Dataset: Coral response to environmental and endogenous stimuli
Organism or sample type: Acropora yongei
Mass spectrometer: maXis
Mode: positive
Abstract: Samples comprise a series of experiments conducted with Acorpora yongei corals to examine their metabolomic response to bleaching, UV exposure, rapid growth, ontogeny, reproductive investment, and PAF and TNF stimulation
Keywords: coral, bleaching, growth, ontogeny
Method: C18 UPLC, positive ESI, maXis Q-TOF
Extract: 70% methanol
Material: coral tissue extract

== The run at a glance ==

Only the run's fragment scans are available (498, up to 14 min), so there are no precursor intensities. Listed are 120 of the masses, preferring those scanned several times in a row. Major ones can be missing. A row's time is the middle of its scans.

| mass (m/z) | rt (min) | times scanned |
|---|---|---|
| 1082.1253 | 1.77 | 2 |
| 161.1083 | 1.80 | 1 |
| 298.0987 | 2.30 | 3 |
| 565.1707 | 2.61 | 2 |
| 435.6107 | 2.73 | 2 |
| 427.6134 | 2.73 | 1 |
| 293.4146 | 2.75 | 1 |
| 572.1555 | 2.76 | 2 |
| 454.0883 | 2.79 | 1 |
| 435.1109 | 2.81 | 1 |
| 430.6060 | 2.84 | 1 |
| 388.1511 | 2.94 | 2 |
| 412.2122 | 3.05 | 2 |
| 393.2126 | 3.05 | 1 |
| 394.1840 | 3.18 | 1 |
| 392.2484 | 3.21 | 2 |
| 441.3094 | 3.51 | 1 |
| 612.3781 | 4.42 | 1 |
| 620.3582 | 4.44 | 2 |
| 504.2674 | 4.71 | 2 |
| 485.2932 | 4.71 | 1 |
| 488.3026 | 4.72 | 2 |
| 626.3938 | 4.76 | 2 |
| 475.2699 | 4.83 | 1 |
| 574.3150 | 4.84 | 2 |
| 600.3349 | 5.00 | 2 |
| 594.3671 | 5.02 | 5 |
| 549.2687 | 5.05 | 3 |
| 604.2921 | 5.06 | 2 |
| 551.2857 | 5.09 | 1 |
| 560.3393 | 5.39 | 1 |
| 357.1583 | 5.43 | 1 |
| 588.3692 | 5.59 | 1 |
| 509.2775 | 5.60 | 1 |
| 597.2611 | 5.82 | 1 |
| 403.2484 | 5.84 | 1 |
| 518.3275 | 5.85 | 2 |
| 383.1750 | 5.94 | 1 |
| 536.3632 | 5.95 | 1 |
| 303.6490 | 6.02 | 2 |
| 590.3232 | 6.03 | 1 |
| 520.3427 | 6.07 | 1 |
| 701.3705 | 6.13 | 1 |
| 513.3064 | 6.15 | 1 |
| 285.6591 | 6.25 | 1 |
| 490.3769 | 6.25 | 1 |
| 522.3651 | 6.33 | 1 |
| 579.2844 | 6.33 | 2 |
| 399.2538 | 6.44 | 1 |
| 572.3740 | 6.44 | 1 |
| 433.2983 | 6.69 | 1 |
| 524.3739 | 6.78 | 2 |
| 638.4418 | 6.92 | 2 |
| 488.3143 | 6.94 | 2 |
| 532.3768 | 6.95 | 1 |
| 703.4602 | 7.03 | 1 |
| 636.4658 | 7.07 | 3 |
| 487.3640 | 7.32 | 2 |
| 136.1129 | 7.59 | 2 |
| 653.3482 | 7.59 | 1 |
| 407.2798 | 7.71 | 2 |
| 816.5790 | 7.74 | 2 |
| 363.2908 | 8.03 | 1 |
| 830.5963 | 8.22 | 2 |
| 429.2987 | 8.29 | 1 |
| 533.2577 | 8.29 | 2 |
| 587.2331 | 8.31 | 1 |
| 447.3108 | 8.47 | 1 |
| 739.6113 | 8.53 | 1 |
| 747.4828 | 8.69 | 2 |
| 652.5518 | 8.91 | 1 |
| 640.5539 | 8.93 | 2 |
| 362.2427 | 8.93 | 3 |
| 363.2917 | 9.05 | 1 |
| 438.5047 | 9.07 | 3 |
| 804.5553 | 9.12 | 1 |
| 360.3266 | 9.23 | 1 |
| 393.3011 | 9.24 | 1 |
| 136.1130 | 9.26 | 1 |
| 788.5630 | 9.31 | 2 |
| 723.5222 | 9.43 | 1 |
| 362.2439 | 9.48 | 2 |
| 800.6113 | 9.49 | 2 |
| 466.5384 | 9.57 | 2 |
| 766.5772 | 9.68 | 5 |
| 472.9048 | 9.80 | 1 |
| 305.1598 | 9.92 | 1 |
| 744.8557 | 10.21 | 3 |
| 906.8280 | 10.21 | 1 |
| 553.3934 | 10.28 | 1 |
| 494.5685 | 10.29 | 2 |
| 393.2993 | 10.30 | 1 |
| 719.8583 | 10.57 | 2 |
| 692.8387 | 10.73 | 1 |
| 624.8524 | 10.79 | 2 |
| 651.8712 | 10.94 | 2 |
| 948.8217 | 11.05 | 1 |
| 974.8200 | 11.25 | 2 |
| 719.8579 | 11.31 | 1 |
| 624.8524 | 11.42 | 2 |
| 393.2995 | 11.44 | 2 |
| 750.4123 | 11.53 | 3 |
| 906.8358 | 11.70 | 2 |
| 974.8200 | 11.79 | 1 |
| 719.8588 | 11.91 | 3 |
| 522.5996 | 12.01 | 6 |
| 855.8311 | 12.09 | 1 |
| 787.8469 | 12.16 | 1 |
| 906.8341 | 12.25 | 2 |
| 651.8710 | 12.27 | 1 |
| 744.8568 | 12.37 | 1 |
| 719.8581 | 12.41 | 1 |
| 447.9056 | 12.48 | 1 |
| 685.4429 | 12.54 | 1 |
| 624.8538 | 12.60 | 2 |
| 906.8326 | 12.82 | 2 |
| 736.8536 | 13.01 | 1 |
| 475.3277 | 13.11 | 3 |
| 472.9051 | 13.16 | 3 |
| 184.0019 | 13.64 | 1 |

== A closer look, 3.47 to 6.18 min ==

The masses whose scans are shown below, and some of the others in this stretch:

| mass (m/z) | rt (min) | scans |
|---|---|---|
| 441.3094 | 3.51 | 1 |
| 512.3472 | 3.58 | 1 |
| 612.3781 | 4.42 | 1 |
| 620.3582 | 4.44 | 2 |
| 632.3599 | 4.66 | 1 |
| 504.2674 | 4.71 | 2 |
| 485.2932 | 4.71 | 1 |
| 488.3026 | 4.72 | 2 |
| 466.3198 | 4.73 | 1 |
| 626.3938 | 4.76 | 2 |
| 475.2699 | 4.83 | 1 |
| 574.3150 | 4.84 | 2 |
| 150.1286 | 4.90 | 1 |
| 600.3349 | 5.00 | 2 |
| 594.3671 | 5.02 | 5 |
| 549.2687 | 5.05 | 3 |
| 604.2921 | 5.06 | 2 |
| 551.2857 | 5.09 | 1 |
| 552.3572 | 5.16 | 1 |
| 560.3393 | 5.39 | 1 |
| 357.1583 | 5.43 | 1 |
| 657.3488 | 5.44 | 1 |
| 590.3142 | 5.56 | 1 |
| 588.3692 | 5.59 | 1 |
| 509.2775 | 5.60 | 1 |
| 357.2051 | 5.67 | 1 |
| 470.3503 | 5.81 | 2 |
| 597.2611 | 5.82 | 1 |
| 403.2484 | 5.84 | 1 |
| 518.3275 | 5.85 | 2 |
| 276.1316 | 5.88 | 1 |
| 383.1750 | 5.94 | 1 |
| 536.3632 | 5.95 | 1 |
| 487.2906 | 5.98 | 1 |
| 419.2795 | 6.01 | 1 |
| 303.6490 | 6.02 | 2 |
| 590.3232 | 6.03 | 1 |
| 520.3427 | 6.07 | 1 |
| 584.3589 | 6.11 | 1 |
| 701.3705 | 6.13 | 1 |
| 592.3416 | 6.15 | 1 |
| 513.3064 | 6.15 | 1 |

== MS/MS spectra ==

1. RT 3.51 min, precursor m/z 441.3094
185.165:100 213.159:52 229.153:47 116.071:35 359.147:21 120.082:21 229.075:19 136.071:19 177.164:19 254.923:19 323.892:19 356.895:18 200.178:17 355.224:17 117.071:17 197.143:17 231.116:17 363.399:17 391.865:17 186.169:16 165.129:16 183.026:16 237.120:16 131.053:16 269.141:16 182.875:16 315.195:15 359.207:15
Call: Ion C22H41N4O5+, likely [M+H]+ of C22H40N4O5; structure open. A better scan would help confirm this. (p = 0.89).
Assigned peaks:
  116.071 C5H10NO2+
  117.071 C9H9+
  120.082 C8H10N+
  136.071 C3H10N3O3+
  165.129 C11H17O+
  177.164 C13H21+
  185.165 C10H21N2O+
  213.159 C11H21N2O2+
  229.153 C11H21N2O3+
  231.116 C18H15+
  237.120 C7H17N4O5+
  269.141 C14H21O5+
  355.224 C18H31N2O5+ (C4H10N2 lost)

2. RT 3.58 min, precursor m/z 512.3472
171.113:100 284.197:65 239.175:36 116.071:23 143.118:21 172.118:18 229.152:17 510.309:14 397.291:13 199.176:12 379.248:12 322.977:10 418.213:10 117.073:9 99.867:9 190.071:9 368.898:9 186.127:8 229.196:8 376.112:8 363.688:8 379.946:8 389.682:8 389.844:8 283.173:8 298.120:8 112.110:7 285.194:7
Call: Ion C25H46N5O6+, likely [M+H]+ of C25H45N5O6; structure open. A better scan would help confirm this. (p = 0.79).
Assigned peaks:
  116.071 C5H10NO2+
  143.118 C7H15N2O+
  171.113 C8H15N2O2+
  186.127 C13H16N+
  229.152 C11H21N2O3+
  229.196 C17H25+
  239.175 C13H23N2O2+
  284.197 C14H26N3O3+
  285.194 C13H25N4O3+

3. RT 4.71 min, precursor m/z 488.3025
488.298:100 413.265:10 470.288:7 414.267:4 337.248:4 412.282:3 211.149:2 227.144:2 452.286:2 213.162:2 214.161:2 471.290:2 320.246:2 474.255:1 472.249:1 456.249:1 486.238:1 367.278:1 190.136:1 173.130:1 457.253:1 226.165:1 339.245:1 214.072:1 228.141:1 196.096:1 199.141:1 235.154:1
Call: Tentatively glycocholic acid, CC(CCC(=O)NCC(=O)O)C1CCC2C3C(O)CC4CC(O)CCC4(C)C3CC(O)C12C or a related isomer (C26H43NO6, [M+Na]+). (p = 0.68). Class: Steroids and steroid derivatives.
Assigned peaks:
  211.149 C16H19+
  214.072 C9H12NO5+
  214.161 C15H20N+
  227.144 C16H19O+
  235.154 C11H23O5+
  320.246 C16H34NO5+
  337.248 C22H34NaO+
  367.278 C20H40NaO4+
  413.265 C24H38NaO4+ (C2H5NO2 lost)
  457.253 C25H38NaO6+ (CH5N lost)
  470.288 C26H41NNaO5+ (H2O lost)
  488.298 C26H43NNaO6+ precursor

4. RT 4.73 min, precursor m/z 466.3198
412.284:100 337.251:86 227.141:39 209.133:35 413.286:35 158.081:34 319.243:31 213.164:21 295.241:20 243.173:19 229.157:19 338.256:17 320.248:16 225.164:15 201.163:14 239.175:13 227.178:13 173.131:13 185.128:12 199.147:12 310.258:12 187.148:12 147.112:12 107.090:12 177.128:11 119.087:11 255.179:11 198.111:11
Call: Elutes with scan 3, and together they fit one molecule, C26H43NO6, as [M+Na]+ there and [M+H]+ here. [M+H]+ of C26H43NO6, probably glycocholic acid, CC(CCC(=O)NCC(=O)O)C1CCC2C3C(O)CC4CC(O)CCC4(C)C3CC(O)C12C. (p = 0.85). Class: Steroids and steroid derivatives.
Assigned peaks:
  119.087 C9H11+
  158.081 C7H12NO3+
  173.131 C13H17+
  177.128 C12H17O+
  187.148 C14H19+
  198.111 C10H16NO3+
  199.147 C15H19+
  201.163 C15H21+
  209.133 C16H17+
  213.164 C16H21+
  225.164 C17H21+
  227.141 C16H19O+
  227.178 C17H23+
  229.157 C16H21O+
  243.173 C17H23O+
  319.243 C24H31+
  337.251 C24H33O+
  412.284 C26H38NO3+ (3 H2O lost)
Structure candidates for C26H43NO6 [M+H]+, most likely first:
  glycocholic acid, CC(CCC(=O)NCC(=O)O)C1CCC2C3C(O)CC4CC(O)CCC4(C)C3CC(O)C12C (0.85)
  not listed (0.15)

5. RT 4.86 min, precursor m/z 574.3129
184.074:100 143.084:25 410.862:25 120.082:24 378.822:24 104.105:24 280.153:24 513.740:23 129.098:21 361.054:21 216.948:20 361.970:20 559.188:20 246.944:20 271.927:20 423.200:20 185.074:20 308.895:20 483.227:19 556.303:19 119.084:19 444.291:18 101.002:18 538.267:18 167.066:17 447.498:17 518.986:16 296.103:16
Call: Best ion formula, uncertain: C28H49NO9P+.

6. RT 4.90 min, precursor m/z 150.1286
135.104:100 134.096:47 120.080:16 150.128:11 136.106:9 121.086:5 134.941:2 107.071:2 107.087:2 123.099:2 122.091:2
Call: Best ion formula, uncertain: C10H16N+. (p = 0.90).
Assigned peaks:
  120.080 C8H10N+ (C2H6 lost)
  134.096 C9H12N+ (CH4 lost)
  150.128 C10H16N+ precursor

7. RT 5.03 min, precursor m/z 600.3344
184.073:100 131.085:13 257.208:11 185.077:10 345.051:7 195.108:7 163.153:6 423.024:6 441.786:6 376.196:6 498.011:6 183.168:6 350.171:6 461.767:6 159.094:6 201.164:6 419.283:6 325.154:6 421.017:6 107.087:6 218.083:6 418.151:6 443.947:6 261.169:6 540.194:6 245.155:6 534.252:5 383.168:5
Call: Best ion formula, uncertain: C30H51NO9P+. A better scan would help confirm this. (p = 0.75).
Assigned peaks:
  107.087 C8H11+
  131.085 C10H11+
  184.073 C5H15NO4P+
  201.164 C15H21+
  218.083 C12H12NO3+
  245.155 C16H21O2+
  257.208 C15H29O3+
  261.169 C13H25O5+
  325.154 C17H26O4P+
  350.171 C15H29NO6P+

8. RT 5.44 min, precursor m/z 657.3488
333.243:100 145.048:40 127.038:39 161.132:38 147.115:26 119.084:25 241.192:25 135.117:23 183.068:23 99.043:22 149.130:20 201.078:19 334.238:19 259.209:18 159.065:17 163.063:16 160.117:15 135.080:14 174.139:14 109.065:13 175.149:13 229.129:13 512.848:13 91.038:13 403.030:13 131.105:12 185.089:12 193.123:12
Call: Best ion formula, uncertain: C33H53O13+. (p = 0.59).
Assigned peaks:
  91.038 C3H7O3+
  99.043 C5H7O2+
  109.065 C7H9O+
  119.084 C9H11+
  127.038 C6H7O3+
  131.105 C7H15O2+
  135.080 C9H11O+
  135.117 C10H15+
  145.048 C6H9O4+
  159.065 C7H11O4+
  161.132 C12H17+
  175.149 C13H19+
  193.123 C12H17O2+
  201.078 C9H13O5+
  333.243 C21H33O3+

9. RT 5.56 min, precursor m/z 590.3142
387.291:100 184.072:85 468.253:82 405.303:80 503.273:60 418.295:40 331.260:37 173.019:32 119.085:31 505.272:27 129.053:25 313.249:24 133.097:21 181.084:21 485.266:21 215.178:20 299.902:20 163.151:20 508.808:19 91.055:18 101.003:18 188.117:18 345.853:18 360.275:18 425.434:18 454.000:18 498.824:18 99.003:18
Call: Ion C28H49NO10P+, likely [M+H]+ of C28H48NO10P; structure open. A better scan would help confirm this. (p = 0.82).
Assigned peaks:
  91.055 C7H7+
  119.085 C9H11+
  129.053 C6H9O3+
  173.019 C3H10O6P+
  181.084 C10H13O3+
  184.072 C5H15NO4P+
  215.178 C16H23+
  313.249 C22H33O+
  331.260 C22H35O2+
  360.275 C19H38NO5+
  387.291 C25H39O3+
  405.303 C25H41O4+
  418.295 C25H40NO4+
  468.253 C24H39NO6P+
  485.266 C25H42O7P+
  503.273 C25H44O8P+ (C3H5NO2 lost)
Structure candidates for C28H48NO10P [M+H]+, most likely first:
  CCCCCc1oc(C=CCCCCCCCCC(=O)OCC(O)COP(=O)(O)OCC(N)C(=O)O)c(C)c1C (in silico) (0.13)
  not listed (0.87)

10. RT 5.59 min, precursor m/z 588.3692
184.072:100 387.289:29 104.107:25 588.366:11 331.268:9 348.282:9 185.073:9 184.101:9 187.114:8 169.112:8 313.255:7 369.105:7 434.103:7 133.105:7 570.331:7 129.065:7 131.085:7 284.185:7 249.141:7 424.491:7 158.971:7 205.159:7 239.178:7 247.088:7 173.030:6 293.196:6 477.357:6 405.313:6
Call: A weak lead: PC 22:3, C30H54NO8P, [M+H]+. A better scan would help confirm this. (p = 0.67).
Assigned peaks:
  104.107 C5H14NO+
  131.085 C10H11+
  184.072 C5H15NO4P+
  205.159 C14H21O+
  284.185 C15H26NO4+
  313.255 C22H33O+
  387.289 C25H39O3+
  477.357 C29H49O5+
  588.366 C30H55NO8P+ precursor

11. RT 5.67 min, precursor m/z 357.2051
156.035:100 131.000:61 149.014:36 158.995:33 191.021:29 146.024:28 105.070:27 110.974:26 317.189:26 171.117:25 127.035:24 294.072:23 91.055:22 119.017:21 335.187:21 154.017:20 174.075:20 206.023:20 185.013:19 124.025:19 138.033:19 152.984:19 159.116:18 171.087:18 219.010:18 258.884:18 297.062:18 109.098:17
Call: Best ion formula, uncertain: C20H30NaO4+. Another ion of the same compound would help confirm this. Much of the strong signal is not assigned to this ion.

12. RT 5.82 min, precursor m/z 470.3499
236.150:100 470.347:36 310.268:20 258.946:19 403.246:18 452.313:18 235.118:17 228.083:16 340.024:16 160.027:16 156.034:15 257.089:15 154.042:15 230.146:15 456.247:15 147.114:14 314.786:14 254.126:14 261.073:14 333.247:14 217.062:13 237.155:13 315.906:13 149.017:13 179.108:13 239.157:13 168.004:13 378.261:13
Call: Best ion formula, uncertain: C26H48NO6+. A better scan would help confirm this. Much of the strong signal is not assigned to this ion.

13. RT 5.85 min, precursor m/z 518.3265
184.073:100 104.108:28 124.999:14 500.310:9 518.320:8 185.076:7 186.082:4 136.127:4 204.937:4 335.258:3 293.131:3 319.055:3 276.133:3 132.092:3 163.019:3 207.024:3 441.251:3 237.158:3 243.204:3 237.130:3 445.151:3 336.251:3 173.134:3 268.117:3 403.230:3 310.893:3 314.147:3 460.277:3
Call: A weak lead: LPC 18:3, C26H48NO7P, [M+H]+. (p = 0.58).
Assigned peaks:
  104.108 C5H14NO+
  124.999 C2H6O4P+
  184.073 C5H15NO4P+
  500.310 C26H47NO6P+ (H2O lost)
  518.320 C26H49NO7P+ precursor

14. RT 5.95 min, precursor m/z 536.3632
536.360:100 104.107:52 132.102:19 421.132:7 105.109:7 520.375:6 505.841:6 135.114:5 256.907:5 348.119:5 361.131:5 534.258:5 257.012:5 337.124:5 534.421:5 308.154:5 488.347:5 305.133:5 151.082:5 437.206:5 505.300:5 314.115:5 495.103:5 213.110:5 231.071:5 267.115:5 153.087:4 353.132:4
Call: Tentatively LDGCC 20:5, CCC=CCC=CCC=CCC=CCC=CCCCC(=O)OCC(O)COC(OCC[N+](C)(C)C)C(=O)[O-] or a related isomer (C30H49NO7, [M+H]+). A better scan would help confirm this. (p = 0.66).
Assigned peaks:
  104.107 C5H14NO+
  132.102 C6H14NO2+
  213.110 C11H17O4+
  267.115 C21H15+
  536.360 C30H50NO7+ precursor
Structure candidates for C30H49NO7 [M+H]+, most likely first:
  LDGCC 20:5, CCC=CCC=CCC=CCC=CCC=CCCCC(=O)OCC(O)COC(OCC[N+](C)(C)C)C(=O)[O-] (0.14)
  not listed (0.86)

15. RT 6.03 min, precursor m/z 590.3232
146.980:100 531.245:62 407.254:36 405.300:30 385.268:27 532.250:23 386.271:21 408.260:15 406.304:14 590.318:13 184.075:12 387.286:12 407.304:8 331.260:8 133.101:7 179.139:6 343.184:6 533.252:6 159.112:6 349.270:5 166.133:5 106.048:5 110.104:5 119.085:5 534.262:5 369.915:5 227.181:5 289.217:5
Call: The ion is C30H50NNaO7P+. (p = 0.94). Class: Glycerophospholipids.
Assigned peaks:
  119.085 C9H11+
  133.101 C10H13+
  179.139 C10H20NaO+
  227.181 C17H23+
  289.217 C19H29O2+
  386.271 C24H36NO3+
  531.245 C27H41NaO7P+ (C3H9N lost)
  534.262 C26H42NNaO7P+ (C4H8 lost)
  590.318 C30H50NNaO7P+ precursor

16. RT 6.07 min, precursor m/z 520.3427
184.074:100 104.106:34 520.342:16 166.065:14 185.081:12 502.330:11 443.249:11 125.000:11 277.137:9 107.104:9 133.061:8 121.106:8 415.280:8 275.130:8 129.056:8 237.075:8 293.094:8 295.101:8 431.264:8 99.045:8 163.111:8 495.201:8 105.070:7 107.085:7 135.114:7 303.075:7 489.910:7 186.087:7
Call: A weak lead: LPC 18:2, C26H50NO7P, [M+H]+. (p = 0.58).
Assigned peaks:
  99.045 C5H7O2+
  104.106 C5H14NO+
  105.070 C8H9+
  107.085 C8H11+
  125.000 C2H6O4P+
  129.056 C6H9O3+
  163.111 C11H15O+
  185.081 C9H13O4+
  186.087 C5H17NO4P+
  502.330 C26H49NO6P+ (H2O lost)
  520.342 C26H51NO7P+ precursor

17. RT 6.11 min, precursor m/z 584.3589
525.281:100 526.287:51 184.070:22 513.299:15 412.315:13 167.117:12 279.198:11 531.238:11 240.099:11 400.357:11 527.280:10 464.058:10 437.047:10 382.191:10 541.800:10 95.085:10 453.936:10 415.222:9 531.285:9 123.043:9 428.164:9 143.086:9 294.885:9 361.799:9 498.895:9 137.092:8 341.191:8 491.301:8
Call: Tentatively LDGCC 22:6, CCC=CCC=CCC=CCC=CCC=CCC=CCCC(=O)OCC(O)COC(OCC[N+](C)(C)C)C(=O)[O-] or a related isomer (C32H51NO7, [M+Na]+). Another ion of the same compound would help confirm this. (p = 0.61).
Assigned peaks:
  137.092 C7H14NaO+
  143.086 C11H11+
  341.191 C16H30NaO6+
  428.164 C21H27NNaO7+
  525.281 C29H42NaO7+ (C3H9N lost)

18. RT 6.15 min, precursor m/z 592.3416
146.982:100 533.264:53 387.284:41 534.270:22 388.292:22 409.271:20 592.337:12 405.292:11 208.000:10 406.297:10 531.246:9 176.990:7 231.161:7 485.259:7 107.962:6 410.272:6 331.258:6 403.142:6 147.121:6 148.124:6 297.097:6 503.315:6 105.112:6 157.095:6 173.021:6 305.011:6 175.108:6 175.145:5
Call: Likely the lipid LPC 22:5 (C30H52NO7P, [M+Na]+). A better scan would help confirm this. (p = 0.74).
Assigned peaks:
  146.982 C2H5NaO4P+
  175.108 C10H16NaO+
  388.292 C19H44NNaO3P+
  485.259 C23H43NaO7P+
  533.264 C27H43NaO7P+ (C3H9N lost)
  592.337 C30H52NNaO7P+ precursor

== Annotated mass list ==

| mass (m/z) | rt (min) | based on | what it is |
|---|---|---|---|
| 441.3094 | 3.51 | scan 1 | probably C22H40N4O5 [M+H]+ |
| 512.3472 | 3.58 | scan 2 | probably C25H45N5O6 [M+H]+ |
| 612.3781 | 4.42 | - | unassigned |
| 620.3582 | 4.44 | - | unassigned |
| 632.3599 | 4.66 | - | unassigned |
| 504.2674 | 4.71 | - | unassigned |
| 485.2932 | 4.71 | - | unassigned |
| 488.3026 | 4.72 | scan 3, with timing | probably [M+Na]+ of the molecule that gives 466.3198 (likely glycocholic acid) |
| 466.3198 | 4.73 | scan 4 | likely glycocholic acid, C26H43NO6 [M+H]+ |
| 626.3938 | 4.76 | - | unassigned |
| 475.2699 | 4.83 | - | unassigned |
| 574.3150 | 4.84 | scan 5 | tentatively C28H49NO9P+ |
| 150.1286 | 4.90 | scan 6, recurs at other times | tentatively C10H16N+ (perhaps background, or a peak's tail) |
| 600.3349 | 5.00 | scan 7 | tentatively C30H51NO9P+ |
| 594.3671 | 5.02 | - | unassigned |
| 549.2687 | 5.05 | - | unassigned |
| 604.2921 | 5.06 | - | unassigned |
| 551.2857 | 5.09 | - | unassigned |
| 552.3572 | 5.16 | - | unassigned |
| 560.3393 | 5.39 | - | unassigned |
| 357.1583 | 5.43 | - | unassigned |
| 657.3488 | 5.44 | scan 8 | tentatively C33H53O13+ |
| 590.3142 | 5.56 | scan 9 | probably C28H48NO10P [M+H]+ |
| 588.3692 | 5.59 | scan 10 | tentatively PC 22:3, C30H54NO8P [M+H]+ |
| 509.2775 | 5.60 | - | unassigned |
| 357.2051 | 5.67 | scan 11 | tentatively C20H30NaO4+ (the spectrum may be mixed) |
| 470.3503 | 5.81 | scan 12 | tentatively C26H48NO6+ (the spectrum may be mixed) |
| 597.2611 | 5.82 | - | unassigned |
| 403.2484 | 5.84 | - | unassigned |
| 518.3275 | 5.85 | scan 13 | tentatively LPC 18:3, C26H48NO7P [M+H]+ |
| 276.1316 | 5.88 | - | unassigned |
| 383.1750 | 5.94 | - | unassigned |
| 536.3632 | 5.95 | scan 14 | tentatively LDGCC 20:5 or an isomer, C30H49NO7 [M+H]+ |
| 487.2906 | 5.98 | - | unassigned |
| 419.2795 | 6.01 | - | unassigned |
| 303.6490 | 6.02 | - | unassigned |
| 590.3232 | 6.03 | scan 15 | C30H50NNaO7P+ |
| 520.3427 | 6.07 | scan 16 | tentatively LPC 18:2, C26H50NO7P [M+H]+ |
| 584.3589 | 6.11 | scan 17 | tentatively LDGCC 22:6 or an isomer, C32H51NO7 [M+Na]+ |
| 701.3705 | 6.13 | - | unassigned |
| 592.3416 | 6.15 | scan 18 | likely LPC 22:5, C30H52NO7P [M+Na]+ |
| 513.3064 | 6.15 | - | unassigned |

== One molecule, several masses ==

- At 4.73 min, 2 masses probably come from one molecule, likely glycocholic acid (C26H43NO6): 466.3198 [M+H]+ and 488.3026 [M+Na]+.